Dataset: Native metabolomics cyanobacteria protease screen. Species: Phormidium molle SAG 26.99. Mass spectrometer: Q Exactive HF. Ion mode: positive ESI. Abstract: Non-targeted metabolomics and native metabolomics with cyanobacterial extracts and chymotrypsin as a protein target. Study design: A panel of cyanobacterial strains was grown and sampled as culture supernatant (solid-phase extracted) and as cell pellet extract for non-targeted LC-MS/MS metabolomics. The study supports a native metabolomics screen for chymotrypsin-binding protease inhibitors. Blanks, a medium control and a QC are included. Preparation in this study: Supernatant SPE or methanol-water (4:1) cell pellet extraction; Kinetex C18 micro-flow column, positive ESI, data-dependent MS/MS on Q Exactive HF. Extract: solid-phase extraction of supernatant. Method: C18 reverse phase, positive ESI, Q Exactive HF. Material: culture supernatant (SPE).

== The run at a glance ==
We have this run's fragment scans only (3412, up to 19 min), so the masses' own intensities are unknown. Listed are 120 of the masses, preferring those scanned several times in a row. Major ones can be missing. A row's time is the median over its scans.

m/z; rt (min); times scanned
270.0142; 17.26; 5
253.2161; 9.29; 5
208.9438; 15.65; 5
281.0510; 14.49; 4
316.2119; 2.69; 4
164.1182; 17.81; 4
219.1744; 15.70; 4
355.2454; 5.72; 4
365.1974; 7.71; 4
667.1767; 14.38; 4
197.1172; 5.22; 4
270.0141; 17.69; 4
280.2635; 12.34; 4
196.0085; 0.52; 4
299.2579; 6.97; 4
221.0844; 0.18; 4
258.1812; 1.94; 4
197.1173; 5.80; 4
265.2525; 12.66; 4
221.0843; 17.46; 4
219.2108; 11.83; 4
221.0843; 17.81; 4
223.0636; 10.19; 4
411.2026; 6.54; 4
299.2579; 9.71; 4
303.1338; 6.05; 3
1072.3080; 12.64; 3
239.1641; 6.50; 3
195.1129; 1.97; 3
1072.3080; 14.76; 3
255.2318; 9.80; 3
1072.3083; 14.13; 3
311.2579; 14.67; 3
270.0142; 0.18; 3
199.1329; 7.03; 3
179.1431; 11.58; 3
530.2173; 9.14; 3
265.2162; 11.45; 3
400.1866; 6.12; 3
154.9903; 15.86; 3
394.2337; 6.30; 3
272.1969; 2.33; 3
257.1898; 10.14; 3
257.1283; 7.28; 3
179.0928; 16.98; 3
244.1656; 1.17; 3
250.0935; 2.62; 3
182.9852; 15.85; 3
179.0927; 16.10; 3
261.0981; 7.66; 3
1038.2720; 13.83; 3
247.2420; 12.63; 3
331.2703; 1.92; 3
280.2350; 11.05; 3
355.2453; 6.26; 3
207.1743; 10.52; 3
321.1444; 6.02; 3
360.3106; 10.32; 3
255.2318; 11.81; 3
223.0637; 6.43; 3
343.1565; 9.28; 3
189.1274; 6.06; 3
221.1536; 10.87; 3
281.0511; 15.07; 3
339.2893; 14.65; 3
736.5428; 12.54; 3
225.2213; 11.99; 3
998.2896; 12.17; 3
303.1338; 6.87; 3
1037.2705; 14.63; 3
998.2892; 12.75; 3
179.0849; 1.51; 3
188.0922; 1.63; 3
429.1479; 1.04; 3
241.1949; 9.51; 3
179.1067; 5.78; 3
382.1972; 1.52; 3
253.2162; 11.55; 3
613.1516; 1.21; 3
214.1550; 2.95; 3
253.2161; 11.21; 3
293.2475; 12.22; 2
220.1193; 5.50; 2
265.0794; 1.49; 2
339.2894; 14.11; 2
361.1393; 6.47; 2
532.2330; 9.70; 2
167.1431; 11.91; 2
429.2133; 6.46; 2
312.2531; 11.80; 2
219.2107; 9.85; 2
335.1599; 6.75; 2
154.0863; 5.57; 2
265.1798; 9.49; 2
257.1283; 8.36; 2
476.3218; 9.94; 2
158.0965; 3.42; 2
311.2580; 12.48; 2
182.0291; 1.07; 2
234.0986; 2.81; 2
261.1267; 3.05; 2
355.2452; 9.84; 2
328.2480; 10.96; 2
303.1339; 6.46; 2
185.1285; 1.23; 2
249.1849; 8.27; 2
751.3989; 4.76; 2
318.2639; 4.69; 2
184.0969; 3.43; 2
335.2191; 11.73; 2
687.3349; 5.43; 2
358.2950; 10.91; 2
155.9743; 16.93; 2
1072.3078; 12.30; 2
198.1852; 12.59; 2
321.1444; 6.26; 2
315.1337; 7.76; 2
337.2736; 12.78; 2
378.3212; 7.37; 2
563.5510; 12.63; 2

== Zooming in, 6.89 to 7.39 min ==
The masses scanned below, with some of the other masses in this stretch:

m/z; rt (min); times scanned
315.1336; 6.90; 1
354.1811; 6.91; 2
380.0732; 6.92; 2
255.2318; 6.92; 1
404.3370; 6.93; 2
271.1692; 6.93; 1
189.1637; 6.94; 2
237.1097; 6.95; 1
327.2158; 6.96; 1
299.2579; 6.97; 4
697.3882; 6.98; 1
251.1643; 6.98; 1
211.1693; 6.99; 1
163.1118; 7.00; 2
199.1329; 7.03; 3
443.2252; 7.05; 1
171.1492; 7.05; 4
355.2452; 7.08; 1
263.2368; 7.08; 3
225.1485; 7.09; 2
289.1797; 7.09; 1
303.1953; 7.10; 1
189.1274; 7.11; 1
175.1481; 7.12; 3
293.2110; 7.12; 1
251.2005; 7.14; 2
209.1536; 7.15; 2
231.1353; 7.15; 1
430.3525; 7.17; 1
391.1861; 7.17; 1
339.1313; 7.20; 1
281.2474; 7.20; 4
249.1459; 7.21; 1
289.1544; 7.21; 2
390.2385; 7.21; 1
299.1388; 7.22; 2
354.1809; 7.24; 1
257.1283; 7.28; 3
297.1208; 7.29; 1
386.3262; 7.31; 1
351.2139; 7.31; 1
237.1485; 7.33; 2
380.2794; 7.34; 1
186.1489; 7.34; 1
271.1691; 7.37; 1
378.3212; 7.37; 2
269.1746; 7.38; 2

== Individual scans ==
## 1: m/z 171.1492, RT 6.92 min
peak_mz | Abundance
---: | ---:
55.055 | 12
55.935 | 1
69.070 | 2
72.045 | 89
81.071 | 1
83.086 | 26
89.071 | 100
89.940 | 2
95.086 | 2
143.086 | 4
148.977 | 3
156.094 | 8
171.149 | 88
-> Likely formula C9H18N2O ([M+H]+, ion C9H19N2O+). (p = 0.90).
Chance of each structure for C9H18N2O [M+H]+: 3-Cyclohexyl-1,1-dimethylurea, CN(C)C(=O)NC1CCCCC1: 28%; other: 72%
Peak formulas, by exact mass: 55.055 = C4H7+; 72.045 = C3H6NO+; 83.086 = C6H11+; 89.071 = C3H9N2O+; 171.149 = C9H19N2O+ precursor

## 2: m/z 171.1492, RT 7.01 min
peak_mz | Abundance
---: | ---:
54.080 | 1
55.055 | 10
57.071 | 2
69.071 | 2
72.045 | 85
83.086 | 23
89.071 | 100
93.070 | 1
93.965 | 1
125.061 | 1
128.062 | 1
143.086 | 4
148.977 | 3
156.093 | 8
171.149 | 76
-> Likely formula C9H18N2O ([M+H]+, ion C9H19N2O+). (p = 0.90).
Chance of each structure for C9H18N2O [M+H]+: 3-Cyclohexyl-1,1-dimethylurea, CN(C)C(=O)NC1CCCCC1: 28%; other: 72%
Peak formulas, by exact mass: 55.055 = C4H7+; 72.045 = C3H6NO+; 83.086 = C6H11+; 89.071 = C3H9N2O+; 171.149 = C9H19N2O+ precursor

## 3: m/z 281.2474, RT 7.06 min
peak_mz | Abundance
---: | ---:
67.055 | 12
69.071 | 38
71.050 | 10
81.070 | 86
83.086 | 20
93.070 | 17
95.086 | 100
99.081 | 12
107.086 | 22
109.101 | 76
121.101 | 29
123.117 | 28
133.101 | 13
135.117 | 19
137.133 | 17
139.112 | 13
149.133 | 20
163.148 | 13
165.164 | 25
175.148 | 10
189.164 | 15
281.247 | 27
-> Ion formula C18H33O2+; adduct and structure open. (p = 1.00).
Peak formulas, by exact mass: 67.055 = C5H7+; 69.071 = C5H9+; 71.050 = C4H7O+; 81.070 = C6H9+; 83.086 = C6H11+; 93.070 = C7H9+; 95.086 = C7H11+; 99.081 = C6H11O+; 107.086 = C8H11+; 109.101 = C8H13+; 121.101 = C9H13+; 123.117 = C9H15+; 133.101 = C10H13+; 135.117 = C10H15+; 137.133 = C10H17+; 139.112 = C9H15O+; 149.133 = C11H17+; 163.148 = C12H19+; 165.164 = C12H21+; 281.247 = C18H33O2+ precursor

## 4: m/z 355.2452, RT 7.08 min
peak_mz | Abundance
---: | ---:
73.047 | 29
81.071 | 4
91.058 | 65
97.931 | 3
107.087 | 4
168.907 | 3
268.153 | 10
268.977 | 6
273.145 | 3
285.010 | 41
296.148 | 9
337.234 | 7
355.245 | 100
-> Reads as siloxane background ion. (p = 0.95)

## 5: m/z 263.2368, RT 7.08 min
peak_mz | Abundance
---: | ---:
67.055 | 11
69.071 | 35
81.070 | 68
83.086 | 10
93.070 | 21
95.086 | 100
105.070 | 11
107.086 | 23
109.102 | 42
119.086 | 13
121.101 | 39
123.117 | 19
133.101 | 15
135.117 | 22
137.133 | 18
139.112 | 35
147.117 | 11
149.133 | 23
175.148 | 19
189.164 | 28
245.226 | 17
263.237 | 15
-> Ion formula C18H31O+; adduct and structure open. (p = 1.00).
Chance of each structure: CC1(O)CCC2C(C)(CCC3C(C)(C)CCCC32C)O1 as [M+H-H2O]+: 9%; 6-methyl-8-(2,6,6-trimethylcyclohexen-1-yl)oct-5-en-2-one, CC(=O)CCC=C(C)CCC1=C(C)CCCC1(C)C as [M+H]+: 6%; other: 85%
Peak formulas, by exact mass: 67.055 = C5H7+; 69.071 = C5H9+; 81.070 = C6H9+; 83.086 = C6H11+; 93.070 = C7H9+; 95.086 = C7H11+; 105.070 = C8H9+; 107.086 = C8H11+; 109.102 = C8H13+; 119.086 = C9H11+; 121.101 = C9H13+; 123.117 = C9H15+; 133.101 = C10H13+; 135.117 = C10H15+; 137.133 = C10H17+; 139.112 = C9H15O+; 147.117 = C11H15+; 149.133 = C11H17+; 175.148 = C13H19+; 189.164 = C14H21+; 245.226 = C18H29+; 263.237 = C18H31O+ precursor

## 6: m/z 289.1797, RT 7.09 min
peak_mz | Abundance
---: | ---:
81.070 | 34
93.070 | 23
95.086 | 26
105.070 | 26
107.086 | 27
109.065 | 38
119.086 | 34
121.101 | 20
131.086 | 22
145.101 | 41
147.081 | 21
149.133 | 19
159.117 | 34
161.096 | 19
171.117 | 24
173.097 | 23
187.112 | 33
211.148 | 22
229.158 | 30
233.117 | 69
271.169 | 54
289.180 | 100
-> Ion formula C18H25O3+; adduct and structure open. (p = 0.99).
Chance of each structure for C18H24O3 [M+H]+: CC(=O)C=CC=C(C)C=CC1=C(C)C(=O)C(O)CC1(C)C: 20%; CC(=O)CCC1(C)C(=O)CCC2(C)c3cocc3CCC12: 4%; CC12CCC3C(CCC45CC(=O)CCC34O5)C1CCC2=O: 3%; CC(=O)C=CC=C(C)C=CC1=C(C)C(=O)CCC1(C)CO (in silico): 3%; other: 70%
Peak formulas, by exact mass: 81.070 = C6H9+; 93.070 = C7H9+; 95.086 = C7H11+; 105.070 = C8H9+; 107.086 = C8H11+; 109.065 = C7H9O+; 119.086 = C9H11+; 121.101 = C9H13+; 131.086 = C10H11+; 145.101 = C11H13+; 147.081 = C10H11O+; 149.133 = C11H17+; 159.117 = C12H15+; 161.096 = C11H13O+; 171.117 = C13H15+; 173.097 = C12H13O+; 187.112 = C13H15O+; 211.148 = C16H19+; 229.158 = C16H21O+; 271.169 = C18H23O2+; 289.180 = C18H25O3+ precursor

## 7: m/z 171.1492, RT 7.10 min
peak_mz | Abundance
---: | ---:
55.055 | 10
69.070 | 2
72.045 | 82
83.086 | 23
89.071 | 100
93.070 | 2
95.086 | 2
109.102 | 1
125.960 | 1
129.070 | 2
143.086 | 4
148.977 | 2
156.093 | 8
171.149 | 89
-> Likely formula C9H18N2O ([M+H]+, ion C9H19N2O+). (p = 0.90).
Chance of each structure for C9H18N2O [M+H]+: 3-Cyclohexyl-1,1-dimethylurea, CN(C)C(=O)NC1CCCCC1: 28%; other: 72%
Peak formulas, by exact mass: 55.055 = C4H7+; 72.045 = C3H6NO+; 83.086 = C6H11+; 89.071 = C3H9N2O+; 171.149 = C9H19N2O+ precursor

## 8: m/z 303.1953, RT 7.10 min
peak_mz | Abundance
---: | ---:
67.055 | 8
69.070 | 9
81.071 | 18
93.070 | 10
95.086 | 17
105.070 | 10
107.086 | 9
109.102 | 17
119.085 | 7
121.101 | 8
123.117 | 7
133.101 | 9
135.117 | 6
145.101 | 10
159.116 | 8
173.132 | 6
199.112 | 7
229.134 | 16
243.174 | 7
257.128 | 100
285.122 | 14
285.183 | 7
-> Ion formula C19H27O3+; adduct and structure open. Much of the strong signal is not assigned to this ion.

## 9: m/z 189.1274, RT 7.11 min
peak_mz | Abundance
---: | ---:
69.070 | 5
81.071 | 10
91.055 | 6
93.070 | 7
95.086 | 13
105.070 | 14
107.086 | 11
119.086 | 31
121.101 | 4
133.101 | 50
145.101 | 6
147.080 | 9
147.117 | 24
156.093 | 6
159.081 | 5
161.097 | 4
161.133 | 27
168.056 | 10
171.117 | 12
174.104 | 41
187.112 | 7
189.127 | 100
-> Ion formula C13H17O+; adduct and structure open. (p = 1.00).
Peak formulas, by exact mass: 69.070 = C5H9+; 81.071 = C6H9+; 91.055 = C7H7+; 93.070 = C7H9+; 95.086 = C7H11+; 105.070 = C8H9+; 107.086 = C8H11+; 119.086 = C9H11+; 121.101 = C9H13+; 133.101 = C10H13+; 145.101 = C11H13+; 147.080 = C10H11O+; 147.117 = C11H15+; 156.093 = C12H12+•; 159.081 = C11H11O+; 161.097 = C11H13O+; 161.133 = C12H17+; 171.117 = C13H15+; 174.104 = C12H14O+•; 189.127 = C13H17O+ precursor

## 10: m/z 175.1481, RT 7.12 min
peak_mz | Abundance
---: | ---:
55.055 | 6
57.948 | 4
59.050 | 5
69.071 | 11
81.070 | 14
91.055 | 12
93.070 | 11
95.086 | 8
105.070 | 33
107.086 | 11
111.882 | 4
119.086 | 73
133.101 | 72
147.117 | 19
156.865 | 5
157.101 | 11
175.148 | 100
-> Ion formula C13H19+; adduct and structure open. (p = 1.00).
Peak formulas, by exact mass: 55.055 = C4H7+; 69.071 = C5H9+; 81.070 = C6H9+; 91.055 = C7H7+; 93.070 = C7H9+; 95.086 = C7H11+; 105.070 = C8H9+; 107.086 = C8H11+; 119.086 = C9H11+; 133.101 = C10H13+; 147.117 = C11H15+; 175.148 = C13H19+ precursor

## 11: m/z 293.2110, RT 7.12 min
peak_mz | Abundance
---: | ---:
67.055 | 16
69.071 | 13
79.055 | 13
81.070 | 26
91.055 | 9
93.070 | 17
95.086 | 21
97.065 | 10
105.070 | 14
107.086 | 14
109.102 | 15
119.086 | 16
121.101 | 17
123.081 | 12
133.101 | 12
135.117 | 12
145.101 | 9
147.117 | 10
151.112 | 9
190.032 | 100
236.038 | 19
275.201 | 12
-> Ion formula C18H29O3+; adduct and structure open. (p = 1.00).
Peak formulas, by exact mass: 67.055 = C5H7+; 69.071 = C5H9+; 79.055 = C6H7+; 81.070 = C6H9+; 91.055 = C7H7+; 93.070 = C7H9+; 95.086 = C7H11+; 97.065 = C6H9O+; 105.070 = C8H9+; 107.086 = C8H11+; 109.102 = C8H13+; 119.086 = C9H11+; 121.101 = C9H13+; 123.081 = C8H11O+; 133.101 = C10H13+; 135.117 = C10H15+; 145.101 = C11H13+; 147.117 = C11H15+; 151.112 = C10H15O+; 275.201 = C18H27O2+

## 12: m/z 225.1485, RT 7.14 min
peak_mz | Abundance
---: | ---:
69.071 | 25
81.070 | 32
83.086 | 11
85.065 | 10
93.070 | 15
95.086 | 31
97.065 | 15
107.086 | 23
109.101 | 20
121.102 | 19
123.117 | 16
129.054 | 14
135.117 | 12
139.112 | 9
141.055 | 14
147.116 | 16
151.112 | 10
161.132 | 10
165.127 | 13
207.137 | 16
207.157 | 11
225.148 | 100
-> Ion formula C13H21O3+; adduct and structure open. (p = 0.98).
Peak formulas, by exact mass: 69.071 = C5H9+; 81.070 = C6H9+; 83.086 = C6H11+; 85.065 = C5H9O+; 93.070 = C7H9+; 95.086 = C7H11+; 97.065 = C6H9O+; 107.086 = C8H11+; 109.101 = C8H13+; 121.102 = C9H13+; 123.117 = C9H15+; 129.054 = C6H9O3+; 135.117 = C10H15+; 139.112 = C9H15O+; 141.055 = C7H9O3+; 147.116 = C11H15+; 151.112 = C10H15O+; 225.148 = C13H21O3+ precursor

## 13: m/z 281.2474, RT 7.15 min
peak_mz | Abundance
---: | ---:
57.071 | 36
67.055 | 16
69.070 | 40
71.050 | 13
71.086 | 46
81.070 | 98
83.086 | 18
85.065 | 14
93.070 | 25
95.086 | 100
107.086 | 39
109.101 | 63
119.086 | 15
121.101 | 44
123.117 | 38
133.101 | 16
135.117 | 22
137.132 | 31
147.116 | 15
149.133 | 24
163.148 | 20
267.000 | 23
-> Ion formula C18H33O2+; adduct and structure open. (p = 1.00).
Peak formulas, by exact mass: 57.071 = C4H9+; 67.055 = C5H7+; 69.070 = C5H9+; 71.050 = C4H7O+; 71.086 = C5H11+; 81.070 = C6H9+; 83.086 = C6H11+; 85.065 = C5H9O+; 93.070 = C7H9+; 95.086 = C7H11+; 107.086 = C8H11+; 109.101 = C8H13+; 119.086 = C9H11+; 121.101 = C9H13+; 123.117 = C9H15+; 133.101 = C10H13+; 135.117 = C10H15+; 137.132 = C10H17+; 147.116 = C11H15+; 149.133 = C11H17+; 163.148 = C12H19+

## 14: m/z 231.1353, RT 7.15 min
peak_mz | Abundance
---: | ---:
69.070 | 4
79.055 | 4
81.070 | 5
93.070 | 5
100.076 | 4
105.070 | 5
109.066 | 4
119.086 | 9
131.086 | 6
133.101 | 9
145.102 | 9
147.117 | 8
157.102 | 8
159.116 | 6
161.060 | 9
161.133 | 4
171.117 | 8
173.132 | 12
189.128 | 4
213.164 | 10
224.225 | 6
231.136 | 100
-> Ion formula C13H20NaO2+; adduct and structure open. This ion alone may not settle the call. (p = 0.93).
Peak formulas, by exact mass: 69.070 = C5H9+; 79.055 = C6H7+; 81.070 = C6H9+; 93.070 = C7H9+; 105.070 = C8H9+; 109.066 = C7H9O+; 119.086 = C9H11+; 131.086 = C10H11+; 133.101 = C10H13+; 145.102 = C11H13+; 147.117 = C11H15+; 157.102 = C12H13+; 159.116 = C12H15+; 161.133 = C12H17+; 171.117 = C13H15+; 173.132 = C13H17+; 189.128 = C13H17O+; 231.136 = C13H20NaO2+ precursor

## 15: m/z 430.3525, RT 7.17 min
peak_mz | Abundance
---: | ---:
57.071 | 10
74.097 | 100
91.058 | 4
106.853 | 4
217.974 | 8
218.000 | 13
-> Tentative composition C24H48NO5+. (p = 0.56).
Peak formulas, by exact mass: 57.071 = C4H9+; 74.097 = C4H12N+

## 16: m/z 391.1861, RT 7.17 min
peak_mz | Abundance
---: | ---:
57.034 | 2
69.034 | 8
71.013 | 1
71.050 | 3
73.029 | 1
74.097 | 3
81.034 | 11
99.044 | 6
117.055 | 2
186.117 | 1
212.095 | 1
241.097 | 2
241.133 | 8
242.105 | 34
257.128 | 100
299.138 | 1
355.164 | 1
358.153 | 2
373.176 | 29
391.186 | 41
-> Likely formula C20H26N2O6 ([M+H]+, ion C20H27N2O6+). (p = 0.77).
Peak formulas, by exact mass: 69.034 = C4H5O+; 81.034 = C5H5O+; 99.044 = C5H7O2+; 241.133 = C15H17N2O+; 242.105 = C14H14N2O2+•; 257.128 = C15H17N2O2+; 373.176 = C20H25N2O5+; 391.186 = C20H27N2O6+ precursor

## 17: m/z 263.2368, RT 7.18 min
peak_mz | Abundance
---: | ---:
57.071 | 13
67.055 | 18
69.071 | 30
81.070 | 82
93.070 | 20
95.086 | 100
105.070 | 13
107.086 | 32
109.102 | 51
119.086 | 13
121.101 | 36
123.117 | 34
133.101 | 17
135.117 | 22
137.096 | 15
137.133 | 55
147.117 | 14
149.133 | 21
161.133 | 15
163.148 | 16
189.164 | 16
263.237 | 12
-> Likely formula C18H30O ([M+H]+, ion C18H31O+). (p = 0.88). Class: Prenol lipids.
Chance of each structure for C18H30O [M+H]+: 6-methyl-8-(2,6,6-trimethylcyclohexen-1-yl)oct-5-en-2-one, CC(=O)CCC=C(C)CCC1=C(C)CCCC1(C)C: 9%; 5-ethyl-9,13-dimethyltetradeca-3,8,12-trien-2-one, CCC(C=CC(C)=O)CCC=C(C)CCC=C(C)C: 6%; other: 85%
Peak formulas, by exact mass: 57.071 = C4H9+; 67.055 = C5H7+; 69.071 = C5H9+; 81.070 = C6H9+; 93.070 = C7H9+; 95.086 = C7H11+; 105.070 = C8H9+; 107.086 = C8H11+; 109.102 = C8H13+; 119.086 = C9H11+; 121.101 = C9H13+; 123.117 = C9H15+; 133.101 = C10H13+; 135.117 = C10H15+; 137.096 = C9H13O+; 137.133 = C10H17+; 147.117 = C11H15+; 149.133 = C11H17+; 161.133 = C12H17+; 163.148 = C12H19+; 189.164 = C14H21+; 263.237 = C18H31O+ precursor

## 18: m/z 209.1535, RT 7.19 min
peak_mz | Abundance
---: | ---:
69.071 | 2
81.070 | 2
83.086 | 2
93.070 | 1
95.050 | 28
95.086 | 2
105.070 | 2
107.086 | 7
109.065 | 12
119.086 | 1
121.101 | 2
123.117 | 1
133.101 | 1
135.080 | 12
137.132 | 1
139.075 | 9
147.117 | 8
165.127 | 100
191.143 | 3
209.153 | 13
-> Ion formula C13H21O2+; adduct and structure open. (p = 0.99).
Peak formulas, by exact mass: 95.050 = C6H7O+; 107.086 = C8H11+; 109.065 = C7H9O+; 135.080 = C9H11O+; 139.075 = C8H11O2+; 147.117 = C11H15+; 165.127 = C11H17O+; 209.153 = C13H21O2+ precursor

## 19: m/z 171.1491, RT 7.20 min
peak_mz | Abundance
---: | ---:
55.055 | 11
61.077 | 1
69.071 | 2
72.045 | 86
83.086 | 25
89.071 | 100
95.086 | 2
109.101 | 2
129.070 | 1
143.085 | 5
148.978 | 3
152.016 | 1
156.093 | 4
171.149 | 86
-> Likely formula C9H18N2O ([M+H]+, ion C9H19N2O+). (p = 0.90).
Chance of each structure for C9H18N2O [M+H]+: 3-Cyclohexyl-1,1-dimethylurea, CN(C)C(=O)NC1CCCCC1: 28%; other: 72%
Peak formulas, by exact mass: 55.055 = C4H7+; 72.045 = C3H6NO+; 83.086 = C6H11+; 89.071 = C3H9N2O+; 171.149 = C9H19N2O+ precursor

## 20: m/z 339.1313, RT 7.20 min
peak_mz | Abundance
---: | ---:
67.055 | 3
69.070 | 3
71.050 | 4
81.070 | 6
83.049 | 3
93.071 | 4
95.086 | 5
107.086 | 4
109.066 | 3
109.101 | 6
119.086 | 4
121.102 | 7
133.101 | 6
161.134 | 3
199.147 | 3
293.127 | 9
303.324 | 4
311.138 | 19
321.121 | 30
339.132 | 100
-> Likely formula C17H20N2O4 ([M+Na]+, ion C17H20N2NaO4+). (p = 0.80). Class: Tetrapyrroles and derivatives. This ion alone may not settle the call.
Peak formulas, by exact mass: 67.055 = C5H7+; 69.070 = C5H9+; 71.050 = C4H7O+; 81.070 = C6H9+; 83.049 = C5H7O+; 93.071 = C7H9+; 95.086 = C7H11+; 107.086 = C8H11+; 109.066 = C7H9O+; 109.101 = C8H13+; 119.086 = C9H11+; 121.102 = C9H13+; 133.101 = C10H13+; 161.134 = C12H17+; 293.127 = C16H18N2NaO2+; 311.138 = C16H20N2NaO3+; 339.132 = C17H20N2NaO4+ precursor

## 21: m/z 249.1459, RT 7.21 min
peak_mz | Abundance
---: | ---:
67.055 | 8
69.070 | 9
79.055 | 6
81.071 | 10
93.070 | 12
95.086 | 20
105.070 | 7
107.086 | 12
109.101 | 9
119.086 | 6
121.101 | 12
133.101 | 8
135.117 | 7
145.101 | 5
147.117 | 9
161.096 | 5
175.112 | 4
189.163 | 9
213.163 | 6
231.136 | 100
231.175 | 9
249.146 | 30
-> Mass differences fit H2O to 231.136. By mass alone: 121.101 C9H13+, 109.101 C8H13+, 107.086 C8H11+, 95.086 C7H11+, 93.070 C7H9+, 81.071 C6H9+, 79.055 C6H7+, 69.070 C5H9+, 67.055 C5H7+. Candidate ion formulas, none certain: C13H22NaO3+ 0.26. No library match.

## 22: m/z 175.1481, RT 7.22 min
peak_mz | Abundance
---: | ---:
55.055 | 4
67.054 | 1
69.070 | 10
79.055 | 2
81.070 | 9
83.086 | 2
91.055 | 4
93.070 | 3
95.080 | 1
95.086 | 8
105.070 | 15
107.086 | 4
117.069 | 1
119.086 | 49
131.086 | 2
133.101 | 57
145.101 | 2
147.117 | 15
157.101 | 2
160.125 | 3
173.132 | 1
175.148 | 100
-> Ion formula C13H19+; adduct and structure open. (p = 1.00).
Peak formulas, by exact mass: 55.055 = C4H7+; 69.070 = C5H9+; 81.070 = C6H9+; 91.055 = C7H7+; 93.070 = C7H9+; 95.086 = C7H11+; 105.070 = C8H9+; 107.086 = C8H11+; 119.086 = C9H11+; 133.101 = C10H13+; 147.117 = C11H15+; 175.148 = C13H19+ precursor

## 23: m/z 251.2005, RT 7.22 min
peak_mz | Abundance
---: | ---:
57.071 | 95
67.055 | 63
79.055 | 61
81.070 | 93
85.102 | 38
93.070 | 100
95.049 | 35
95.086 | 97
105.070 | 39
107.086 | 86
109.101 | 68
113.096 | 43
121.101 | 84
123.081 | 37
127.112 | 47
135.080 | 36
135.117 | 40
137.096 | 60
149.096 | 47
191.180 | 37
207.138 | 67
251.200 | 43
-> Ion formula C16H27O2+; adduct and structure open. (p = 1.00).
Peak formulas, by exact mass: 57.071 = C4H9+; 67.055 = C5H7+; 79.055 = C6H7+; 81.070 = C6H9+; 85.102 = C6H13+; 93.070 = C7H9+; 95.049 = C6H7O+; 95.086 = C7H11+; 105.070 = C8H9+; 107.086 = C8H11+; 109.101 = C8H13+; 113.096 = C7H13O+; 121.101 = C9H13+; 123.081 = C8H11O+; 127.112 = C8H15O+; 135.080 = C9H11O+; 135.117 = C10H15+; 137.096 = C9H13O+; 149.096 = C10H13O+; 191.180 = C14H23+; 207.138 = C13H19O2+; 251.200 = C16H27O2+ precursor

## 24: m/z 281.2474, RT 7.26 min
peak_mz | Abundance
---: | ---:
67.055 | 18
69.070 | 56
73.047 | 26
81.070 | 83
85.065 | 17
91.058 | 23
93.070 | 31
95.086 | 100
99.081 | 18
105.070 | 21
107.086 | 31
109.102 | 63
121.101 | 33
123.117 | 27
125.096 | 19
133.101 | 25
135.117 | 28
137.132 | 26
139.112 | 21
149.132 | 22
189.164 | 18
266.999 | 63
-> Ion formula C18H33O2+; adduct and structure open. (p = 1.00).
Peak formulas, by exact mass: 67.055 = C5H7+; 69.070 = C5H9+; 81.070 = C6H9+; 85.065 = C5H9O+; 93.070 = C7H9+; 95.086 = C7H11+; 99.081 = C6H11O+; 105.070 = C8H9+; 107.086 = C8H11+; 109.102 = C8H13+; 121.101 = C9H13+; 123.117 = C9H15+; 125.096 = C8H13O+; 133.101 = C10H13+; 135.117 = C10H15+; 137.132 = C10H17+; 139.112 = C9H15O+; 149.132 = C11H17+

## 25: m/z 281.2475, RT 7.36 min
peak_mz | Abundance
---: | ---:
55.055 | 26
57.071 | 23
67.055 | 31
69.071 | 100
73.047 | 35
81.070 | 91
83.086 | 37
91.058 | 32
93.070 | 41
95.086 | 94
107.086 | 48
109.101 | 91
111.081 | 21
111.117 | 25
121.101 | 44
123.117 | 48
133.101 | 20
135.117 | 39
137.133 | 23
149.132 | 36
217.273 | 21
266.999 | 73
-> Ion formula C18H33O2+; adduct and structure open. (p = 1.00). Class: Fatty Acyls.
Peak formulas, by exact mass: 55.055 = C4H7+; 57.071 = C4H9+; 67.055 = C5H7+; 69.071 = C5H9+; 81.070 = C6H9+; 83.086 = C6H11+; 93.070 = C7H9+; 95.086 = C7H11+; 107.086 = C8H11+; 109.101 = C8H13+; 111.081 = C7H11O+; 111.117 = C8H15+; 121.101 = C9H13+; 123.117 = C9H15+; 133.101 = C10H13+; 135.117 = C10H15+; 137.133 = C10H17+; 149.132 = C11H17+

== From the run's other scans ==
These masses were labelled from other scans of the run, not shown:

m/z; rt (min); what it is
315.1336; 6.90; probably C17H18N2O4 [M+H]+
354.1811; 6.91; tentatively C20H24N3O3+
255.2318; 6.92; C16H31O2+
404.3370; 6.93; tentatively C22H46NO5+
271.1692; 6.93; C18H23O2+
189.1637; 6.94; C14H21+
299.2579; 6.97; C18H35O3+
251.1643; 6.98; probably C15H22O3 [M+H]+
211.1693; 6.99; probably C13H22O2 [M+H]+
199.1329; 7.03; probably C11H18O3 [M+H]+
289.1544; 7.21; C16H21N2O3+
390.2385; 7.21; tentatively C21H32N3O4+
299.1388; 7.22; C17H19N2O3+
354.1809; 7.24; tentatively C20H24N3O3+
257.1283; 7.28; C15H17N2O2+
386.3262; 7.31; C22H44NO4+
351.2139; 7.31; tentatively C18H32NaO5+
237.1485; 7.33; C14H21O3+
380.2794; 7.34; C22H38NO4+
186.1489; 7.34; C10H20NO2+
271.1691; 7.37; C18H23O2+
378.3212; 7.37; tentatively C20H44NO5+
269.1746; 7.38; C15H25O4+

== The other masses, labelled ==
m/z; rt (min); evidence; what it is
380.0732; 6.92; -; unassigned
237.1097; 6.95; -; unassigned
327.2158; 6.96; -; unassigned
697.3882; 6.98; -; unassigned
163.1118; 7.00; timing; probably [M+H-2H2O]+ of the molecule that gives 199.1329 (C11H18O3)
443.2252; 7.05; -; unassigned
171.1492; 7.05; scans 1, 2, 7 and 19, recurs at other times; probably C9H18N2O [M+H]+ (perhaps background, or a peak's tail)
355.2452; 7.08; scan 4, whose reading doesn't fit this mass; unassigned
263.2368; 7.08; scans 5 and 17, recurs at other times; probably C18H30O [M+H]+ (perhaps background, or a peak's tail)
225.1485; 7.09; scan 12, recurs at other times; C13H21O3+ (perhaps background, or a peak's tail)
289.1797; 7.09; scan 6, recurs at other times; C18H25O3+ (perhaps background, or a peak's tail)
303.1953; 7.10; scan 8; probably C19H27O3+ (the spectrum may be mixed)
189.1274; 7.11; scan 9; C13H17O+
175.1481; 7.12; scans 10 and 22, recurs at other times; C13H19+ (perhaps background, or a peak's tail)
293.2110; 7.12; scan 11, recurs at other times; C18H29O3+ (perhaps background, or a peak's tail)
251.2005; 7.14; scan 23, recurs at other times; C16H27O2+ (perhaps background, or a peak's tail)
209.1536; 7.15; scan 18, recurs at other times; C13H21O2+ (perhaps background, or a peak's tail)
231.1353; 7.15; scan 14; probably C13H20NaO2+
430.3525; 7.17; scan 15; tentatively C24H48NO5+
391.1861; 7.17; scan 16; probably C20H26N2O6 [M+H]+
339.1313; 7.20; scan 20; probably C17H20N2O4 [M+Na]+
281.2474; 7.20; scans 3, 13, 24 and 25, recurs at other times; C18H33O2+ (perhaps background, or a peak's tail)
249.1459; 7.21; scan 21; unassigned
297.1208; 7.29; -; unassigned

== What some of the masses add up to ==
- At 7.03 min, 2 masses probably come from one molecule, C11H18O3: 199.1329 [M+H]+ and 163.1118 [M+H-2H2O]+.